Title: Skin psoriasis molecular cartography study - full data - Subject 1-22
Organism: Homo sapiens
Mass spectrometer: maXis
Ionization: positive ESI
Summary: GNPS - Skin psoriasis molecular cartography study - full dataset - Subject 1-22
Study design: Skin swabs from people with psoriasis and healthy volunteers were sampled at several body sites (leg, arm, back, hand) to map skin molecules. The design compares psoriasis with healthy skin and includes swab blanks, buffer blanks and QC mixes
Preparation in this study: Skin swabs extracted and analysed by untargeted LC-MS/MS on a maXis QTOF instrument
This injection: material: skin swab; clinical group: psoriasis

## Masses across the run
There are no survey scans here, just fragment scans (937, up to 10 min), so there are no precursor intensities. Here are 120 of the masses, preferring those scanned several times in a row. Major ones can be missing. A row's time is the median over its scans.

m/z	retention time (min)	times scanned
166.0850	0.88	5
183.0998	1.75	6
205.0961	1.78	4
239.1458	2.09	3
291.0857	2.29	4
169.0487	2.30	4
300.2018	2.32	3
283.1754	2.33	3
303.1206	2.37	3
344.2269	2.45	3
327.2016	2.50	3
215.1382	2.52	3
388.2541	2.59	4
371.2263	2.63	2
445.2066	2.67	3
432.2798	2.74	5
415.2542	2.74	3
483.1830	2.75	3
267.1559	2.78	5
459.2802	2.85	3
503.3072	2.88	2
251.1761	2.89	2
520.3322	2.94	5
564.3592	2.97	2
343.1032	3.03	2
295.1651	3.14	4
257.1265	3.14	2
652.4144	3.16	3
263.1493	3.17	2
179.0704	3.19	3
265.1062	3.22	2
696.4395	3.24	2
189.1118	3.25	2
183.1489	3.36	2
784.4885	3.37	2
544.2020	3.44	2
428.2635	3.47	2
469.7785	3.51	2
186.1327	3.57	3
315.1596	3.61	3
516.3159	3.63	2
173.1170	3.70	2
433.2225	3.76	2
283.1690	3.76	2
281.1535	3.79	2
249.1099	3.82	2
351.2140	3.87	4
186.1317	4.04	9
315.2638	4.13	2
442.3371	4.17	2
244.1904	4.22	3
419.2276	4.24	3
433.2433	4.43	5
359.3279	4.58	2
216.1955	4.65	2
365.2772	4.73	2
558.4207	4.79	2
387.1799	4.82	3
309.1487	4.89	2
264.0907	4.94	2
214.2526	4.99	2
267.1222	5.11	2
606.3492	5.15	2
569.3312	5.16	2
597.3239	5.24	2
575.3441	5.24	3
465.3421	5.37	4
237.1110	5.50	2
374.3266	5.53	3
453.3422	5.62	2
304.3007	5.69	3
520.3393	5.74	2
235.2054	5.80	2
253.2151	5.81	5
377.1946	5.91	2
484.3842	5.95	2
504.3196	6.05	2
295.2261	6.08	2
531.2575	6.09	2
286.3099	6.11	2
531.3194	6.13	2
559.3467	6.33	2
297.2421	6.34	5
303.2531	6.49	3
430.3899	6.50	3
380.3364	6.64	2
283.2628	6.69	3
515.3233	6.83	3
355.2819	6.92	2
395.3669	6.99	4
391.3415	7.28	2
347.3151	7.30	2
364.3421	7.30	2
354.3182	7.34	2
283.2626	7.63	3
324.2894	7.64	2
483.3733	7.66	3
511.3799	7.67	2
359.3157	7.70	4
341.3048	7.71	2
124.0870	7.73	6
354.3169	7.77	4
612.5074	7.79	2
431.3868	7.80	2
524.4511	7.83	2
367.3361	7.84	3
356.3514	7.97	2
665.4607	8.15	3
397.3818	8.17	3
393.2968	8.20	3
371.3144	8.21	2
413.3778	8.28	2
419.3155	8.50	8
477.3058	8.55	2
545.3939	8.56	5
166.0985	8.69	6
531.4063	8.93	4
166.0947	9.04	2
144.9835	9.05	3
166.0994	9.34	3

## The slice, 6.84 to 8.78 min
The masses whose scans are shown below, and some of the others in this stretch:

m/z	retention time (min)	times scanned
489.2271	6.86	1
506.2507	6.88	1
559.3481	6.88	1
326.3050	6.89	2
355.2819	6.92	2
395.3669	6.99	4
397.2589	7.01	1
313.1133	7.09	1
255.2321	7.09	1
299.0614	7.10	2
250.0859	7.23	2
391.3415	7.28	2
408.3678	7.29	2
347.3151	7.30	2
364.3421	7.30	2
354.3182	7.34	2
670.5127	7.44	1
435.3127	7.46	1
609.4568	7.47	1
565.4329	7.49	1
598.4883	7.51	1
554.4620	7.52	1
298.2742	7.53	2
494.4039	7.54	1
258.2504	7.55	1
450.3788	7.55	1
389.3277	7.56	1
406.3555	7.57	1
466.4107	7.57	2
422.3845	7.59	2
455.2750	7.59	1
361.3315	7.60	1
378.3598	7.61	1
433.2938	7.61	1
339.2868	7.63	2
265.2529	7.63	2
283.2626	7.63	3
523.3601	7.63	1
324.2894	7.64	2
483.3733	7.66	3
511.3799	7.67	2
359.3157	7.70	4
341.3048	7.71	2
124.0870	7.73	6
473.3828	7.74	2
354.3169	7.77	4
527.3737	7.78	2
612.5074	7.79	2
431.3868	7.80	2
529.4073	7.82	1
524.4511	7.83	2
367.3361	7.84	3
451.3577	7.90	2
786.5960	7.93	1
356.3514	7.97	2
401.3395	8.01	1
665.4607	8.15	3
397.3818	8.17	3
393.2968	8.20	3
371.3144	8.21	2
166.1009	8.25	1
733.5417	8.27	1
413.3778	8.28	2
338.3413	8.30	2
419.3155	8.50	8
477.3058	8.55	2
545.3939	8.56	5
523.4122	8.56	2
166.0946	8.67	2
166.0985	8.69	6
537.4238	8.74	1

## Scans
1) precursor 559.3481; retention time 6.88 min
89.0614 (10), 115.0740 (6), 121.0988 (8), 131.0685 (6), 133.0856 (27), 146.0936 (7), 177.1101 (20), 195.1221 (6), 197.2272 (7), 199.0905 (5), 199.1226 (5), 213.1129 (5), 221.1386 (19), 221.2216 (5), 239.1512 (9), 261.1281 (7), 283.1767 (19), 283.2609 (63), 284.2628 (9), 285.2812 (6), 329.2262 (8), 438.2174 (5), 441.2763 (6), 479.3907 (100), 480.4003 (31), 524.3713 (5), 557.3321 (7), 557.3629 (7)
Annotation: Likely formula C26H54O10S ([M+H]+, ion C26H55O10S+). A better scan would help confirm this.
Possible structures for C26H54O10S [M+H]+ (probability):
CCCCCCCCCCCCCCOCCOCCOCCOCCOCCOCCOS(=O)(=O)O 0.42
other 0.58
Peaks:
479.3907 C26H55O7+ loss of SO3
283.2609 C18H35O2+
283.1767 C12H27O7+
221.1386 C10H21O5+
213.1129 C11H17O4+
197.2272 C14H29+
195.1221 C8H19O5+
133.0856 C6H13O3+
115.0740 C6H11O2+

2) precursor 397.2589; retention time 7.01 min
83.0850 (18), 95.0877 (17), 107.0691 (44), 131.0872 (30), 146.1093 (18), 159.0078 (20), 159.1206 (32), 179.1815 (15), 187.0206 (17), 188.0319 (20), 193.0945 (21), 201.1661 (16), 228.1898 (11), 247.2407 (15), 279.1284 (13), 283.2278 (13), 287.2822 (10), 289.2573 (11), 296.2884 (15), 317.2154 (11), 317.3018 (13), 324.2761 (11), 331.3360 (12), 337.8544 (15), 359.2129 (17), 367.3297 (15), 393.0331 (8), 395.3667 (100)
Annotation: Ion formula probably C19H41O6S+. A better scan would help confirm this. Some main peaks are unassigned, so the spectrum may be mixed.

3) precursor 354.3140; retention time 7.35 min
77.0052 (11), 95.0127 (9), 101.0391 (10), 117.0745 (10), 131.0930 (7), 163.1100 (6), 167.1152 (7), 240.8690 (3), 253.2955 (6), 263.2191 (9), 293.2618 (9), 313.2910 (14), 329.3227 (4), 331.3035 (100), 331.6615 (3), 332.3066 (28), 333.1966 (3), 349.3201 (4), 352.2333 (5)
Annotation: Low-mass fragments fit 101.0391 C8H5+, 95.0127 C5H3O2+. No formula scored well. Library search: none.

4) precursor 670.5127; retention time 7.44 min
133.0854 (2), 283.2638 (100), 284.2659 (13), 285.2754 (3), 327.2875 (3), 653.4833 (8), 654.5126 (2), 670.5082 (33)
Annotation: [M+NH4]+ of C34H68O11; a weak lead is CCCCCCCCCCCCCCCC(=O)OCCOCCOCCOCCOCCOCCOCCOCCOCCO or something close to it. Class: Fatty Acyls.
Peaks:
670.5082 precursor
653.4833 C34H69O11+ loss of NH3
283.2638 C18H35O2+

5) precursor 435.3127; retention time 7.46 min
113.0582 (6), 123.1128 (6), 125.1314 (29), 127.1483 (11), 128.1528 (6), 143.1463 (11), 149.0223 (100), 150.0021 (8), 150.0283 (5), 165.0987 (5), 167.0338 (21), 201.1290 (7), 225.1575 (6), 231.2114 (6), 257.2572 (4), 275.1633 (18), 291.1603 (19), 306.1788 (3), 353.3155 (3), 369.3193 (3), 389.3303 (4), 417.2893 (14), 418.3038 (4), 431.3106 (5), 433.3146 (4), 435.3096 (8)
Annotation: Ion formula probably C26H43O5+. A better scan would help confirm this.
Peaks:
435.3096 precursor
291.1603 C17H23O4+
275.1633 C17H23O3+
231.2114 C17H27+
167.0338 C8H7O4+
149.0223 C8H5O3+
127.1483 C9H19+
125.1314 C9H17+

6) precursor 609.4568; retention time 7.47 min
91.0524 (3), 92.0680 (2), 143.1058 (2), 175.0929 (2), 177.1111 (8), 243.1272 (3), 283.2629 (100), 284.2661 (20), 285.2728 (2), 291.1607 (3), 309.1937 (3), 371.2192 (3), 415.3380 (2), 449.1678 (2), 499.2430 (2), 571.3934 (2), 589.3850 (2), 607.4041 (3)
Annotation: Ion formula probably C32H65O10+. Another ion of the same compound would help confirm this.
Peaks:
283.2629 C18H35O2+
177.1111 C8H17O4+

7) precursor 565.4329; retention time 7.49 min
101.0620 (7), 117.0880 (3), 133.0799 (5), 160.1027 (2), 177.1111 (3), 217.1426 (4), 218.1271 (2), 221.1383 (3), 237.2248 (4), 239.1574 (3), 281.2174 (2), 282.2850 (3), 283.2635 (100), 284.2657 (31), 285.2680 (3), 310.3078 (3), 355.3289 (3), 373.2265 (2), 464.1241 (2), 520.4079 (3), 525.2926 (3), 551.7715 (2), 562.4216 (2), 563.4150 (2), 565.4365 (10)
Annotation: Likely CCCCCCCCCCCCCCCC(=O)OCCOCCOCCOCCOCCOCCOCCO or a close isomer (C30H60O9, [M+H]+).
Peaks:
565.4365 precursor
283.2635 C18H35O2+

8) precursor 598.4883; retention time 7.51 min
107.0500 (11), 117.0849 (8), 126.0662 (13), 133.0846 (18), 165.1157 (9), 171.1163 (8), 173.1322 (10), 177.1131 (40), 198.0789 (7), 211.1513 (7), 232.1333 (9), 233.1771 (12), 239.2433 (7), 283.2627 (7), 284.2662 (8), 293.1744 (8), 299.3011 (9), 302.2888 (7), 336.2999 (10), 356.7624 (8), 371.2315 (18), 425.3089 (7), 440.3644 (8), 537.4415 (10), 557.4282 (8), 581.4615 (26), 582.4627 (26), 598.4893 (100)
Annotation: Ion formula probably C31H68NO9+.

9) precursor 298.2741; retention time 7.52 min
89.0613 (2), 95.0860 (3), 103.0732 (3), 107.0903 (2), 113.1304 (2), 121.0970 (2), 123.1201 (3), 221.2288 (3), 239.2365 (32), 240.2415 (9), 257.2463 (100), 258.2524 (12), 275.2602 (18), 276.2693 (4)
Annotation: The ion is C18H36NO2+. A better scan would help confirm this.
Peaks:
257.2463 C16H33O2+ loss of C2H3N
239.2365 C16H31O+ loss of C2H5NO

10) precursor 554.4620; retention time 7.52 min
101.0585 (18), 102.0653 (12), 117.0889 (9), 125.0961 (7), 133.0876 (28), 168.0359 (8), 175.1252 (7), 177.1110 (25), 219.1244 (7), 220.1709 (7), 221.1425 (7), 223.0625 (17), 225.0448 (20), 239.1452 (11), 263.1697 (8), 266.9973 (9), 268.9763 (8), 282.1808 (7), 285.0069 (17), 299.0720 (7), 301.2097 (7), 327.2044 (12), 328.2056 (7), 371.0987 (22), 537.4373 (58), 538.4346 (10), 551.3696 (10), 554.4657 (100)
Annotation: Ion formula probably C29H64NO8+. Another ion of the same compound would help confirm this.

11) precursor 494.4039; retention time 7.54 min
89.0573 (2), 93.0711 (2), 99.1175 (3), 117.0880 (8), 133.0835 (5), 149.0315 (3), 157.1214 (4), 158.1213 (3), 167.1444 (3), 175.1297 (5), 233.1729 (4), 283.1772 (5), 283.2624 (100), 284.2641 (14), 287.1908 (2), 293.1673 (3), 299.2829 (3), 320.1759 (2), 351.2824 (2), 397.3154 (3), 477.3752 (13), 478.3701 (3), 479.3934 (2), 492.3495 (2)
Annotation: The ion is C26H56NO7+. Some main peaks are unassigned, so the spectrum may be mixed.

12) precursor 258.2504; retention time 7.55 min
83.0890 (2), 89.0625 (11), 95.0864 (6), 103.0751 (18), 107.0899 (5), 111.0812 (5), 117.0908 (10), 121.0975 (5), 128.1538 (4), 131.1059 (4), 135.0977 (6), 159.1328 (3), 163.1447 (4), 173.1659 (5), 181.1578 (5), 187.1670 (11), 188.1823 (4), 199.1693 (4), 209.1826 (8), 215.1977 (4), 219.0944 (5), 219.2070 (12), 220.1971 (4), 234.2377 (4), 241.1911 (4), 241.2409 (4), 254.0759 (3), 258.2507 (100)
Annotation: No formula scored well. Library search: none.

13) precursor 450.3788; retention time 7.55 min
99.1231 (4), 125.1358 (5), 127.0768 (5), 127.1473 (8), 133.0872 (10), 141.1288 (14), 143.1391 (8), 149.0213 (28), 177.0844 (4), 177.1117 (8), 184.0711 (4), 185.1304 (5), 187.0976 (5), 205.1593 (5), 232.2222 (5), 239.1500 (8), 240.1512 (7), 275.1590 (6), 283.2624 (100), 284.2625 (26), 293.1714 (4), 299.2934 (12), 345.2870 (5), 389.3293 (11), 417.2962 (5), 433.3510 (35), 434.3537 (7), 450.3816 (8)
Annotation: Ion formula probably C24H52NO6+. Some main peaks are unassigned, so the spectrum may be mixed.

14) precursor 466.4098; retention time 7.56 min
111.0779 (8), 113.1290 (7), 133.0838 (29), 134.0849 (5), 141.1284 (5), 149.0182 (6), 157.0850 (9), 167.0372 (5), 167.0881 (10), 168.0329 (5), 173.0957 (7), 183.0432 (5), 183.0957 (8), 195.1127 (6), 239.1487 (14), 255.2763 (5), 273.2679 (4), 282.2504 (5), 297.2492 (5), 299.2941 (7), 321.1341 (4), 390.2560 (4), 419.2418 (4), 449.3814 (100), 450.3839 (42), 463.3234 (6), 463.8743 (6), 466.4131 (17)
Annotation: Ion formula probably C25H56NO6+. Another ion of the same compound would help confirm this.
Peaks:
466.4131 precursor
449.3814 C25H53O6+ loss of NH3
239.1487 C10H23O6+
157.0850 C8H13O3+
141.1284 C9H17O+

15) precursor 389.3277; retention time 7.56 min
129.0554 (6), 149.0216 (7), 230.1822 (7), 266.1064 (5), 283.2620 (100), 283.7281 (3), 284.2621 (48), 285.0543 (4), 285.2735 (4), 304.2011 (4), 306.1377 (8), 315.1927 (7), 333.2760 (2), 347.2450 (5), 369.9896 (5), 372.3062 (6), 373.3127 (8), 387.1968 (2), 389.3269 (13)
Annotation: [M+H]+ of C22H44O5; a weak lead is 2-[2-(2-hydroxyethoxy)ethoxy]ethyl hexadecanoate, CCCCCCCCCCCCCCCC(=O)OCCOCCOCCO or something close to it. A better scan would help confirm this.
Peaks:
389.3269 precursor
283.2620 C18H35O2+
129.0554 C6H9O3+

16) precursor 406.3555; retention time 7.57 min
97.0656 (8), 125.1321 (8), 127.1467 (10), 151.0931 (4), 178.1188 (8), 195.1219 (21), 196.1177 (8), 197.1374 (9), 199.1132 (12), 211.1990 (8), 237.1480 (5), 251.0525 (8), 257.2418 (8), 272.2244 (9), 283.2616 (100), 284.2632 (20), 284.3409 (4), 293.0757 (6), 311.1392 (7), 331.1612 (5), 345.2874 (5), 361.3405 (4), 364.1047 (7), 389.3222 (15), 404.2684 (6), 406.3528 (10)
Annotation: Comes out with scan 15, and together they fit one molecule, C22H44O5, as [M+H]+ there and [M+NH4]+ here. Going by this scan only: Low-mass fragments fit 125.1321 C9H17+, 97.0656 C6H9O+. No formula scored well. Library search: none.

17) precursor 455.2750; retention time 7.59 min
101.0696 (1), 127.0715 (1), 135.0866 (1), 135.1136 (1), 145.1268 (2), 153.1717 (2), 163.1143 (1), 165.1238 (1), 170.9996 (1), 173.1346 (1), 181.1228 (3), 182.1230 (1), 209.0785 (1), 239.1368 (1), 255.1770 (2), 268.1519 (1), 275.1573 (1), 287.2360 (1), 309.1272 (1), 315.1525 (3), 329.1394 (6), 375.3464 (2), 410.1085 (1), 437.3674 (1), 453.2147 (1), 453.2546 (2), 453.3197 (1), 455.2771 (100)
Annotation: Ion formula probably C26H40NaO5+. Another ion of the same compound would help confirm this.

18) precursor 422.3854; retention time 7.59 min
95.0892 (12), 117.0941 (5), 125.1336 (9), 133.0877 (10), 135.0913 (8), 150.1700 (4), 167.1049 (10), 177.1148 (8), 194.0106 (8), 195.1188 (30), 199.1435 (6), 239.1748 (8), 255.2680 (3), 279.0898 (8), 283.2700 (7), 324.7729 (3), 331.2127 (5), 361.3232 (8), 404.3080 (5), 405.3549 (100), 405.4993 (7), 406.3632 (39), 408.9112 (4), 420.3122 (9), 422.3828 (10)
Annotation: Ion formula probably C23H52NO5+. A better scan would help confirm this.
Possible structures for C23H48O5 [M+NH4]+ (probability):
2-[2-[2-(2-pentadecoxyethoxy)ethoxy]ethoxy]ethanol, CCCCCCCCCCCCCCCOCCOCCOCCOCCO 0.24
other 0.76
Peaks:
422.3828 precursor
405.3549 C23H49O5+ loss of NH3
125.1336 C9H17+

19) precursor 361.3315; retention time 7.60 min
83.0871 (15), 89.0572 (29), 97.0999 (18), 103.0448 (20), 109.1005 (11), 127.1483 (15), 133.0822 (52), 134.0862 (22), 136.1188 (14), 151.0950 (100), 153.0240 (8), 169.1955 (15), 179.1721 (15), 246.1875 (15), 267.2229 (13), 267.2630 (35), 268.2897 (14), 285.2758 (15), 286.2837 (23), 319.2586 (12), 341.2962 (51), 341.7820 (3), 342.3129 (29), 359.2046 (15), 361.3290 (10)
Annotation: Ion formula probably C21H45O4+. Some main peaks are unassigned, so the spectrum may be mixed.

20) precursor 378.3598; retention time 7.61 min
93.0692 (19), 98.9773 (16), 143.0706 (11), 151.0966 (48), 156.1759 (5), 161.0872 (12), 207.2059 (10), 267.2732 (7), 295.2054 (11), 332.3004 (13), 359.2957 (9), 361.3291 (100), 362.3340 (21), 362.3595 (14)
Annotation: Likely formula C21H44O4 ([M+NH4]+, ion C21H48NO4+). A better scan would help confirm this.
Possible structures for C21H44O4 [M+NH4]+ (probability):
2-[2-(2-pentadecoxyethoxy)ethoxy]ethanol, CCCCCCCCCCCCCCCOCCOCCOCCO 0.41
CCC(C)CCCCCCCCCCCOCCOCCOCCO (in silico) 0.03
other 0.56
Peaks:
361.3291 C21H45O4+ loss of NH3
151.0966 C6H15O4+
93.0692 C7H9+

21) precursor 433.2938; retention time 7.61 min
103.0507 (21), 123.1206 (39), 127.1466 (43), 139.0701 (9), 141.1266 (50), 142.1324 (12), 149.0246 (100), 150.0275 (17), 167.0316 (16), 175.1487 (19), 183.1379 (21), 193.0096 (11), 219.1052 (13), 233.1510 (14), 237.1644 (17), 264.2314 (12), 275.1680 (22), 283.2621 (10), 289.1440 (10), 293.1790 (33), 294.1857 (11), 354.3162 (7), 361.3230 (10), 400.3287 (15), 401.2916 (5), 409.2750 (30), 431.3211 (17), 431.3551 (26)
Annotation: Comes out with scan 15, and together they fit one molecule, C22H44O5, as [M+H]+ there and [M+2Na-H]+ here. From this scan alone: Ion formula probably C26H41O5+. Some main peaks are unassigned, so the spectrum may be mixed.

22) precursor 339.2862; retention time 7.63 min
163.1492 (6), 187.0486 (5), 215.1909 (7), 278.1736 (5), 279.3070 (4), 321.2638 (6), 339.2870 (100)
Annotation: Ion formula probably C21H39O3+. A better scan would help confirm this.

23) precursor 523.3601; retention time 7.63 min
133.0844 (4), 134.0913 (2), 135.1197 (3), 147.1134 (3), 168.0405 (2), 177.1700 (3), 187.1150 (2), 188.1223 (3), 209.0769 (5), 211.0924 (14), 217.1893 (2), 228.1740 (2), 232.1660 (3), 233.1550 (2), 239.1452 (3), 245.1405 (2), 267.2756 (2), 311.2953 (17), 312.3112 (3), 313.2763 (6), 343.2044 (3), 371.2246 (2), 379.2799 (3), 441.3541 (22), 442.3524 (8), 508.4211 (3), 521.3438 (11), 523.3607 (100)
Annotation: Ion formula probably C28H52NaO7+.
Peaks:
523.3607 precursor
379.2799 C21H40NaO4+
311.2953 C20H39O2+
233.1550 C15H21O2+
211.0924 C9H16NaO4+
209.0769 C9H14NaO4+

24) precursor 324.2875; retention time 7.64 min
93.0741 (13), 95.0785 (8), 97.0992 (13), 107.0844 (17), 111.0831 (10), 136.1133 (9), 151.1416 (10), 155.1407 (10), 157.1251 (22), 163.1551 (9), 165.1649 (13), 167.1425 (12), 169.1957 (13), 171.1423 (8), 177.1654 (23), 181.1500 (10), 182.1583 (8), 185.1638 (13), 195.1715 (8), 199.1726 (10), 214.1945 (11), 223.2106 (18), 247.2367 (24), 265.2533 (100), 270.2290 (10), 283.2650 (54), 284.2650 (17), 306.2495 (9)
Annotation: The ion is C20H38NO2+. A better scan would help confirm this.
Peaks:
283.2650 C18H35O2+ loss of C2H3N
265.2533 C18H33O+ loss of C2H5NO
169.1957 C12H25+
167.1425 C11H19O+
165.1649 C12H21+
107.0844 C8H11+

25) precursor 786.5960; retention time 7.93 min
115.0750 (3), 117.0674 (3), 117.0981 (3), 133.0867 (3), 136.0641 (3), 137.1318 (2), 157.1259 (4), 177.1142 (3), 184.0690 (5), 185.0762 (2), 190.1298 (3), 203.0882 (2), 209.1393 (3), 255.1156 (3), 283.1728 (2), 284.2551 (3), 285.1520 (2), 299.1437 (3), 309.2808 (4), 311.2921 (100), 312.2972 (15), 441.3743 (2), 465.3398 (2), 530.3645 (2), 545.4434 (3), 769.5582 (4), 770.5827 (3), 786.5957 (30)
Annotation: [M+NH4]+ of C40H80O13; a weak lead is CCCCCCCCCCCCCCCCCC(=O)OCCOCCOCCOCCOCCOCCOCCOCCOCCOCCOCCO or something close to it. A better scan would help confirm this.
Peaks:
786.5957 precursor
311.2921 C20H39O2+

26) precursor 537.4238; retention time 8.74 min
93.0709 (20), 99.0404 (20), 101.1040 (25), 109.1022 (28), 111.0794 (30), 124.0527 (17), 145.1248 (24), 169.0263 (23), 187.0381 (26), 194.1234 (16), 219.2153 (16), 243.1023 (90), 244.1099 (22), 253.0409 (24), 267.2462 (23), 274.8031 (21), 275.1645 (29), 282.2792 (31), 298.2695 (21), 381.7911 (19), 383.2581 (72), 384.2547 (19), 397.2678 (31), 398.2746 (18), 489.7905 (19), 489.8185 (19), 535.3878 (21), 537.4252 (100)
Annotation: Low-mass fragments fit 109.1022 C8H13+, 93.0709 C7H9+. No formula scored well. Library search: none.

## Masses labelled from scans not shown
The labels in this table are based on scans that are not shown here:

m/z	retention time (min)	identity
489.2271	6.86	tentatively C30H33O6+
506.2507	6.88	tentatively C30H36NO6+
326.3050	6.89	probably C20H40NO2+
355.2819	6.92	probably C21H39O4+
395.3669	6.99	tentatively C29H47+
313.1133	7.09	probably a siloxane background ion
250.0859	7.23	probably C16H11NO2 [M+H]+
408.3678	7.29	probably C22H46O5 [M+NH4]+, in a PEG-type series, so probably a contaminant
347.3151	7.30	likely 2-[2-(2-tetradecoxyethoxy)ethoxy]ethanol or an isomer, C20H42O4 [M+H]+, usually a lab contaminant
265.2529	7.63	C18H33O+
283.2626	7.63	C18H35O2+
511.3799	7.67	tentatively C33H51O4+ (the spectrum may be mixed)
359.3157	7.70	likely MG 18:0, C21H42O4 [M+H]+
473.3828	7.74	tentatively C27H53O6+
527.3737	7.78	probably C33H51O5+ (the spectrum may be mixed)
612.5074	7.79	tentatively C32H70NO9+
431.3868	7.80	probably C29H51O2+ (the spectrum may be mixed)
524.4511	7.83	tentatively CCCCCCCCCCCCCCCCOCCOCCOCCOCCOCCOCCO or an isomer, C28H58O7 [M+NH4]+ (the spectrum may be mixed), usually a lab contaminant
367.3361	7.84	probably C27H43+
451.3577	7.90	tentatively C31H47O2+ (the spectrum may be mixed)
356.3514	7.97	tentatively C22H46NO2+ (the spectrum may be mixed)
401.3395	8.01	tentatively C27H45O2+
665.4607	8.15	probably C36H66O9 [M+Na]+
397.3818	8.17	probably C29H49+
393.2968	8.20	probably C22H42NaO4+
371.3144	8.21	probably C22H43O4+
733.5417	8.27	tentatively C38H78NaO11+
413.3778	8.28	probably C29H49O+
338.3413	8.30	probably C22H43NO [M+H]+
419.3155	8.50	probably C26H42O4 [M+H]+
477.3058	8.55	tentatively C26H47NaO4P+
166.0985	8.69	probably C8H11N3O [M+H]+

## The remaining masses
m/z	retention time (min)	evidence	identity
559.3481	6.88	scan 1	probably C26H54O10S [M+H]+
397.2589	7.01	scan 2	tentatively C19H41O6S+ (the spectrum may be mixed)
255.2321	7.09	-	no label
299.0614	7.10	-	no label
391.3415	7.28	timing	probably [M+H]+ of the molecule that gives 408.3678 (C22H46O5), in a PEG-type series, so probably a contaminant
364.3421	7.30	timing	probably [M+NH4]+ of the molecule that gives 347.3151 (likely 2-[2-(2-tetradecoxyethoxy)ethoxy]ethanol or an isomer), usually a lab contaminant
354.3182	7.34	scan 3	no label
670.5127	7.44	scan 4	tentatively CCCCCCCCCCCCCCCC(=O)OCCOCCOCCOCCOCCOCCOCCOCCOCCO or an isomer, C34H68O11 [M+NH4]+, usually a lab contaminant
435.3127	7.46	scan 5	tentatively C26H43O5+
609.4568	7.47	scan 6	tentatively C32H65O10+
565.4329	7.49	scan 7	likely CCCCCCCCCCCCCCCC(=O)OCCOCCOCCOCCOCCOCCOCCO or an isomer, C30H60O9 [M+H]+, usually a lab contaminant
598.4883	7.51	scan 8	tentatively C31H68NO9+, in a PEG-type series, so probably a contaminant
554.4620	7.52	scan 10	tentatively C29H64NO8+, in a PEG-type series, so probably a contaminant
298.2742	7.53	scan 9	probably C18H36NO2+
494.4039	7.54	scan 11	probably C26H56NO7+ (the spectrum may be mixed)
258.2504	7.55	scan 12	no label
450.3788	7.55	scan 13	tentatively C24H52NO6+ (the spectrum may be mixed)
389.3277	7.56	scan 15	tentatively 2-[2-(2-hydroxyethoxy)ethoxy]ethyl hexadecanoate or an isomer, C22H44O5 [M+H]+, usually a lab contaminant
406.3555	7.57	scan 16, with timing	probably [M+NH4]+ of the molecule that gives 389.3277 (C22H44O5), usually a lab contaminant
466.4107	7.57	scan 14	tentatively C25H56NO6+, in a PEG-type series, so probably a contaminant
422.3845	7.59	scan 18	tentatively C23H52NO5+, in a PEG-type series, so probably a contaminant
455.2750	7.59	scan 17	tentatively C26H40NaO5+
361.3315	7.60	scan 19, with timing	probably [M+H]+ of the molecule that gives 378.3598 (C21H44O4), in a PEG-type series, so probably a contaminant
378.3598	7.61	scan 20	probably C21H44O4 [M+NH4]+, in a PEG-type series, so probably a contaminant
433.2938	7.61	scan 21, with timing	tentatively C26H41O5+ (the spectrum may be mixed), though it may just be [M+2Na-H]+ of the molecule that gives 389.3277 (C22H44O5), usually a lab contaminant
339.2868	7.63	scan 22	tentatively C21H39O3+
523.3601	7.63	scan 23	tentatively C28H52NaO7+
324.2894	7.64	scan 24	probably C20H38NO2+
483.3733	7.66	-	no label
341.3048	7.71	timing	probably [M+H-H2O]+ of the molecule that gives 359.3157 (likely MG 18:0)
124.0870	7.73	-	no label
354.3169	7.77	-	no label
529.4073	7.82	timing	probably [M+Na]+ of the molecule that gives 524.4511 (tentatively CCCCCCCCCCCCCCCCOCCOCCOCCOCCOCCOCCO or an isomer), usually a lab contaminant
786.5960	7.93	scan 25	tentatively CCCCCCCCCCCCCCCCCC(=O)OCCOCCOCCOCCOCCOCCOCCOCCOCCOCCOCCO or an isomer, C40H80O13 [M+NH4]+, usually a lab contaminant
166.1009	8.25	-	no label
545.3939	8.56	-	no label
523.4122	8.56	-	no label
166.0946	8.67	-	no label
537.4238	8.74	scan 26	no label

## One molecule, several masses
- At 7.29 min, 2 masses probably come from one molecule, C22H46O5, in a PEG-type series, so probably a contaminant: 408.3678 [M+NH4]+ and 391.3415 [M+H]+.
- At 7.30 min, 2 masses probably come from one molecule, likely 2-[2-(2-tetradecoxyethoxy)ethoxy]ethanol or an isomer (C20H42O4), usually a lab contaminant: 347.3151 [M+H]+ and 364.3421 [M+NH4]+.
- At 7.56 min, 2 masses probably come from one molecule, tentatively 2-[2-(2-hydroxyethoxy)ethoxy]ethyl hexadecanoate or an isomer (C22H44O5), usually a lab contaminant: 389.3277 [M+H]+ and 406.3555 [M+NH4]+.
- At 7.61 min, 2 masses probably come from one molecule, C21H44O4, in a PEG-type series, so probably a contaminant: 378.3598 [M+NH4]+ and 361.3315 [M+H]+.
- At 7.70 min, 2 masses probably come from one molecule, likely MG 18:0 (C21H42O4): 359.3157 [M+H]+ and 341.3048 [M+H-H2O]+.
- At 7.83 min, 2 masses probably come from one molecule, tentatively CCCCCCCCCCCCCCCCOCCOCCOCCOCCOCCOCCO or an isomer (C28H58O7), usually a lab contaminant: 524.4511 [M+NH4]+ and 529.4073 [M+Na]+.